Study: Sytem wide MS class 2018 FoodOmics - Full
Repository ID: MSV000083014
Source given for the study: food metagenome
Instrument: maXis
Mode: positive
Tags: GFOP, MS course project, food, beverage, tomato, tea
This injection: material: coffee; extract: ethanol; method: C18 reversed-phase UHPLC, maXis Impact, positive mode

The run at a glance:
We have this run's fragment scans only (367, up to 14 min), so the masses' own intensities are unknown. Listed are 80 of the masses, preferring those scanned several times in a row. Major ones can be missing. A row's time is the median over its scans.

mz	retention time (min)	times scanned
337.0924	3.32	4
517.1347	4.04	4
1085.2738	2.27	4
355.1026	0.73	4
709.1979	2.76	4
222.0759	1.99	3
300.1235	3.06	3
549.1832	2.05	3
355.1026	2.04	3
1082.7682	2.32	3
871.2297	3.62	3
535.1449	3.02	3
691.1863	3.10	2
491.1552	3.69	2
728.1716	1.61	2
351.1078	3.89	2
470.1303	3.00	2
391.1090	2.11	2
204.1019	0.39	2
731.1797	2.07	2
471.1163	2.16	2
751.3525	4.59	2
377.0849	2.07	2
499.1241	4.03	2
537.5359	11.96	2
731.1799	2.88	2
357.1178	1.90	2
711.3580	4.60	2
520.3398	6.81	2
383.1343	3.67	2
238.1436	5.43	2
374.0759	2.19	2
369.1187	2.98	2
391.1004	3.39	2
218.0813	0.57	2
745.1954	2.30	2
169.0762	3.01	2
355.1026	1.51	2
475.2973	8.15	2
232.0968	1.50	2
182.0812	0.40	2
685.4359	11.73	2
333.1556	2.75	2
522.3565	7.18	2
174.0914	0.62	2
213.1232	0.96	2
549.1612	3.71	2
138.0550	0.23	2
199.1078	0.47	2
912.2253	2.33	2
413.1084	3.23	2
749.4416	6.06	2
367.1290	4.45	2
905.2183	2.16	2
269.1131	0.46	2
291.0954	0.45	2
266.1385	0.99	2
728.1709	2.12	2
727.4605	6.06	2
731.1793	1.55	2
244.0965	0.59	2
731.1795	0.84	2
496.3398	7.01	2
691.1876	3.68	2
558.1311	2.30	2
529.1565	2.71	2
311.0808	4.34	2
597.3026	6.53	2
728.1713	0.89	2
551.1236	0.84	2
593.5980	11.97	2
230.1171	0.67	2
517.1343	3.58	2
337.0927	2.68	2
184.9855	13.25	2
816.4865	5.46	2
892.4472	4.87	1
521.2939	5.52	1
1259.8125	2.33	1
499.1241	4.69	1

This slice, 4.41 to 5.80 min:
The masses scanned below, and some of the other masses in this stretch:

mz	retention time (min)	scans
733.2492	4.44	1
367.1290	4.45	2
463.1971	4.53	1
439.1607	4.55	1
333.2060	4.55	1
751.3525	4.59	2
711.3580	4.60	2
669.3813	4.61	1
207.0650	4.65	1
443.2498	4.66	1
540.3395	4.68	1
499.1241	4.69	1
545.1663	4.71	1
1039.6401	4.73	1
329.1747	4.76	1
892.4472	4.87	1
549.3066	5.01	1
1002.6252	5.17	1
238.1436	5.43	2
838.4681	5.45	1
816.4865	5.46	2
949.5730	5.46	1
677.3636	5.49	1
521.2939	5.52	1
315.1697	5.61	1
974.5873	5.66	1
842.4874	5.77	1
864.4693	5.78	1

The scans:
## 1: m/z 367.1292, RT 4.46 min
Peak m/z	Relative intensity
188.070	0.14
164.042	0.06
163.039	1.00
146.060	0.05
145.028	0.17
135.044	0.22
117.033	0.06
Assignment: Putatively N-Caffeoyltryptophan (C20H18N2O5, [M+H]+): O=C(C=Cc1ccc(O)c(O)c1)NC(Cc1c[nH]c2ccccc12)C(=O)O. Compound class: Organic acids and derivatives > Carboxylic acids and derivatives.
Peak assignments:
117.033 = C8H5O+
135.044 = C8H7O2+ (*C=Cc1ccc(O)c(O)c1)
145.028 = C9H5O2+
146.060 = C9H8NO+
188.070 = C11H10NO2+ (*C(Cc1c[nH]c2ccccc12)C(=O)O)

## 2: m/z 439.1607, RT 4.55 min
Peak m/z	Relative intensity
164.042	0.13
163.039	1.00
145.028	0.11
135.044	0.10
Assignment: Likely formula C21H26O10 ([M+H]+, ion C21H27O10+).
Peak assignments:
135.044 = C8H7O2+
145.028 = C9H5O2+

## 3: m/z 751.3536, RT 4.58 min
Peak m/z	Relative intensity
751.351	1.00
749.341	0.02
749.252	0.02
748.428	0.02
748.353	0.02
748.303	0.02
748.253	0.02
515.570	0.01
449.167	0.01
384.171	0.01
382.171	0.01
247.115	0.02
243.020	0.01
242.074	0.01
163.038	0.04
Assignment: Tentative composition C36H56NaO15+. This scan alone may not settle the call.

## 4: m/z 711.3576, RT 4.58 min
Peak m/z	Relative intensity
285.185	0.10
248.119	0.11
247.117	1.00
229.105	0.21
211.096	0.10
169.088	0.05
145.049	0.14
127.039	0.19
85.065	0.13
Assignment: Tentative composition C36H55O14+.
Peak assignments:
85.065 = C5H9O+
127.039 = C6H7O3+
145.049 = C6H9O4+
211.096 = C11H15O4+
247.117 = C11H19O6+
285.185 = C19H25O2+

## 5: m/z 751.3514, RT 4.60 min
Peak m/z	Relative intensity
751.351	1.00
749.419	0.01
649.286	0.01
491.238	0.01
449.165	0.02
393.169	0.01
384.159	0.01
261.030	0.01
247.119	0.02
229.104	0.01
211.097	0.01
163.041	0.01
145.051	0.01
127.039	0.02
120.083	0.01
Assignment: Tentative composition C36H56NaO15+. This scan alone may not settle the call.
Peak assignments:
127.039 = C6H7O3+
211.097 = C11H15O4+
229.104 = C9H18NaO5+
393.169 = C24H25O5+
449.165 = C19H29O12+
649.286 = C33H45O13+
751.351 = C36H56NaO15+ precursor

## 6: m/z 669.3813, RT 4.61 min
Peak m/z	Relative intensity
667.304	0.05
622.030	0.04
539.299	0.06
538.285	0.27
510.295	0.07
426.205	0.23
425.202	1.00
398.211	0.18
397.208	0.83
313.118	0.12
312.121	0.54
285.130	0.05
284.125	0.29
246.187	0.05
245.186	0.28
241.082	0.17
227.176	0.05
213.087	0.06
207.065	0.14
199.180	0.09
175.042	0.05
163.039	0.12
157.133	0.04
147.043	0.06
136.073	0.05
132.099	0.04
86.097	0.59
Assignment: Likely formula C31H52N6O10 ([M+H]+, ion C31H53N6O10+).
Peak assignments:
86.097 = C5H12N+
147.043 = C9H7O2+
157.133 = C8H17N2O+
199.180 = C11H23N2O+
207.065 = C11H11O4+
213.087 = C9H13N2O4+
227.176 = C12H23N2O2+
241.082 = C10H13N2O5+
245.186 = C12H25N2O3+
313.118 = C17H17N2O4+
425.202 = C19H29N4O7+
510.295 = C29H40N3O5+
538.285 = C25H40N5O8+

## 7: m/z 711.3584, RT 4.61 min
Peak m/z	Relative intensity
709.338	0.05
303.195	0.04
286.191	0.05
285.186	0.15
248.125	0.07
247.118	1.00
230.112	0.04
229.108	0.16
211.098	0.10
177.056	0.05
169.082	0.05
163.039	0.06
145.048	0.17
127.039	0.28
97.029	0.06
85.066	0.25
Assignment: Tentative composition C36H55O14+.
Peak assignments:
97.029 = C5H5O2+
127.039 = C6H7O3+
177.056 = C10H9O3+
229.108 = C11H17O5+
247.118 = C11H19O6+
303.195 = C19H27O3+

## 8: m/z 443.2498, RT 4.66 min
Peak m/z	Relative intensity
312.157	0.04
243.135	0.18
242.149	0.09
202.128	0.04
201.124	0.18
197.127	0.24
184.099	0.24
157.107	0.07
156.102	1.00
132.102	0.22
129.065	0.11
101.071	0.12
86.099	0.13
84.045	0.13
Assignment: Tentative composition C20H35N4O7+.
Peak assignments:
101.071 = C4H9N2O+
132.102 = C6H14NO2+
156.102 = C8H14NO2+
184.099 = C12H12N2+•
201.124 = C9H17N2O3+
243.135 = C11H19N2O4+

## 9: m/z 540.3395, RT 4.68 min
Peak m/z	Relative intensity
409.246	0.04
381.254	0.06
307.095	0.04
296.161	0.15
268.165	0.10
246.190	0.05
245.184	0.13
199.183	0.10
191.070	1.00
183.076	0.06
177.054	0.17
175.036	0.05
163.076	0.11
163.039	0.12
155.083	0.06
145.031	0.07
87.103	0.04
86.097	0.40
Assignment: Likely formula C26H45N5O7 ([M+H]+, ion C26H46N5O7+). Likely class: Polypeptides. This scan alone may not settle the call.
Peak assignments:
86.097 = C5H12N+
163.076 = C10H11O2+
175.036 = C5H7N2O5+
177.054 = C10H9O3+
183.076 = C8H11N2O3+
191.070 = C11H11O3+
268.165 = C13H22N3O3+
296.161 = C14H22N3O4+
381.254 = C24H33N2O2+

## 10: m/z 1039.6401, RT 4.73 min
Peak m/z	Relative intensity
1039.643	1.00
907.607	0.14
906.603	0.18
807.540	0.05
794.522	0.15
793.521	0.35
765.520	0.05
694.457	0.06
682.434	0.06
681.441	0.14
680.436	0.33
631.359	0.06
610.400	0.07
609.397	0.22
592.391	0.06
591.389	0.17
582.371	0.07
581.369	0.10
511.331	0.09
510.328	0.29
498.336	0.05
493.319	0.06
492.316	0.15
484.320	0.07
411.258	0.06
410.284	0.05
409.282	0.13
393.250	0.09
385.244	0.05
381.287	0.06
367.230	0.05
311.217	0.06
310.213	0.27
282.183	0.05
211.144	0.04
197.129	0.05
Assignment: Tentative composition C49H87N10O14+.
Peak assignments:
197.129 = C10H17N2O2+
211.144 = C11H19N2O2+
282.183 = C16H26O4+•
310.213 = C16H28N3O3+
367.230 = C13H31N6O6+
807.540 = C33H75N8O14+
907.607 = C42H83N8O13+
1039.643 = C49H87N10O14+ precursor

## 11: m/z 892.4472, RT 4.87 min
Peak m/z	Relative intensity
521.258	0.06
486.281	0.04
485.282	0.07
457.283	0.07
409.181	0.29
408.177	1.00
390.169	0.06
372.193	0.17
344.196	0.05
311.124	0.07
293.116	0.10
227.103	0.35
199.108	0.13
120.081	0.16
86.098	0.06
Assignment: Likely formula C45H61N7O12 ([M+H]+, ion C45H62N7O12+).
Peak assignments:
120.081 = C8H10N+
199.108 = C9H15N2O3+
227.103 = C10H15N2O4+
344.196 = C19H26N3O3+

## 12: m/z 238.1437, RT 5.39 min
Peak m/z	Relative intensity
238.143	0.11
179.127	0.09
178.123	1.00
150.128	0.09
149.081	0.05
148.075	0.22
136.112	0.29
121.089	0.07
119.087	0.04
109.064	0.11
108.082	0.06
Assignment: Likely formula C13H19NO3 ([M+H]+, ion C13H20NO3+).
Peak assignments:
108.082 = C7H10N+
109.064 = C7H9O+
119.087 = C9H11+
136.112 = C9H14N+
148.075 = C9H10NO+
150.128 = C10H16N+
178.123 = C11H16NO+
238.143 = C13H20NO3+ precursor

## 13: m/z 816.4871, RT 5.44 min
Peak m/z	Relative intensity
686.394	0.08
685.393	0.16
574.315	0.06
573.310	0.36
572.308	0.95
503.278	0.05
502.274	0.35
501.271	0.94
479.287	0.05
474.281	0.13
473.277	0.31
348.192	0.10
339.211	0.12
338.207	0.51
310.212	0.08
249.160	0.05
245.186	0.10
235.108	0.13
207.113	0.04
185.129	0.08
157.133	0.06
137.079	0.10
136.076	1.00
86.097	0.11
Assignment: Likely formula C41H65N7O10 ([M+H]+, ion C41H66N7O10+).
Peak assignments:
86.097 = C5H12N+
136.076 = C8H10NO+
157.133 = C8H17N2O+
185.129 = C9H17N2O2+
207.113 = C11H15N2O2+
235.108 = C12H15N2O3+
245.186 = C12H25N2O3+
249.160 = C14H21N2O2+
310.212 = C16H28N3O3+
348.192 = C18H26N3O4+
572.308 = C29H42N5O7+

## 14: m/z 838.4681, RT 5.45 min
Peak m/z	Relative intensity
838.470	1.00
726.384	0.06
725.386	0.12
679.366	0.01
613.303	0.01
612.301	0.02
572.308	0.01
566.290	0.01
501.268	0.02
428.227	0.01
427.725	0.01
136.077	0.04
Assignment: Appears at about the same time as scan 13, and the two masses fit one molecule, C41H65N7O10, as [M+H]+ there and [M+Na]+ here. That would make the ion C41H65N7NaO10+.
Peak assignments:
566.290 = C23H41N7NaO8+
613.303 = C34H45O10+
838.470 = C41H65N7NaO10+ precursor

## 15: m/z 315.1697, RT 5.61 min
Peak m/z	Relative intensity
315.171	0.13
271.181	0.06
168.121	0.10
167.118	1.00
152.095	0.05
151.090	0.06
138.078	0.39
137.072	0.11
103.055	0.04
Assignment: Tentative composition C18H23N2O3+.
Peak assignments:
103.055 = C8H7+
137.072 = C7H9N2O+
138.078 = C7H10N2O+•
167.118 = C9H15N2O+
271.181 = C17H23N2O+
315.171 = C18H23N2O3+ precursor

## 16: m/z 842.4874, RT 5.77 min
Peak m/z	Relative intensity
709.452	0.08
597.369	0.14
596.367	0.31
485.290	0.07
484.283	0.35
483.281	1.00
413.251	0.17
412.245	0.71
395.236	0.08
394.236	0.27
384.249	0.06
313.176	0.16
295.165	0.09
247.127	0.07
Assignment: Tentative composition C39H68N7O13+.
Peak assignments:
295.165 = C15H23N2O4+
313.176 = C15H25N2O5+
384.249 = C19H34N3O5+
394.236 = C21H28N7O+
413.251 = C18H33N6O5+
485.290 = C29H41O6+
709.452 = C35H61N6O9+

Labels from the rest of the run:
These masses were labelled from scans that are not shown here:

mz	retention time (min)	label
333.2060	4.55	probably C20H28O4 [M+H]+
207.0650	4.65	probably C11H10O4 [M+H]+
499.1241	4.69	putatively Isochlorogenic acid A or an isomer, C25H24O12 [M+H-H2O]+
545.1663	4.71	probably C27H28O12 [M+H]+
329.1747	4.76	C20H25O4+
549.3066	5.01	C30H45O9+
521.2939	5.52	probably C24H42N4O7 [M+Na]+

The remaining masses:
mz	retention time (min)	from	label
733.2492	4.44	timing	probably [2M+H]+ of the molecule that gives 367.1290 (putatively N-Caffeoyltryptophan)
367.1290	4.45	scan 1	putatively N-Caffeoyltryptophan, C20H18N2O5 [M+H]+
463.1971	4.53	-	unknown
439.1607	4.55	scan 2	probably C21H26O10 [M+H]+
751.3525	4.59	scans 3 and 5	tentatively C36H56NaO15+
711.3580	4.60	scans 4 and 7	tentatively C36H55O14+
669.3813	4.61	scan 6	probably C31H52N6O10 [M+H]+
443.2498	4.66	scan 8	tentatively C20H35N4O7+
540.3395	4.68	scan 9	probably C26H45N5O7 [M+H]+
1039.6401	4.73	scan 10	tentatively C49H87N10O14+
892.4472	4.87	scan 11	probably C45H61N7O12 [M+H]+
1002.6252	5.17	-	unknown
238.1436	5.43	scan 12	probably C13H19NO3 [M+H]+
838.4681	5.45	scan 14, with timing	probably [M+Na]+ of the molecule that gives 816.4865 (C41H65N7O10)
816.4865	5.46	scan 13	probably C41H65N7O10 [M+H]+
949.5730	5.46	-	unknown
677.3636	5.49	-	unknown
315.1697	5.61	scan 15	tentatively C18H23N2O3+
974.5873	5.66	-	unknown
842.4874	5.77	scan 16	tentatively C39H68N7O13+
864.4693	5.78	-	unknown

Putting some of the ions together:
- At 4.45 min, 2 masses probably come from one molecule, putatively N-Caffeoyltryptophan (C20H18N2O5): 367.1290 [M+H]+ and 733.2492 [2M+H]+.
- At 5.46 min, 2 masses probably come from one molecule, C41H65N7O10: 816.4865 [M+H]+ and 838.4681 [M+Na]+.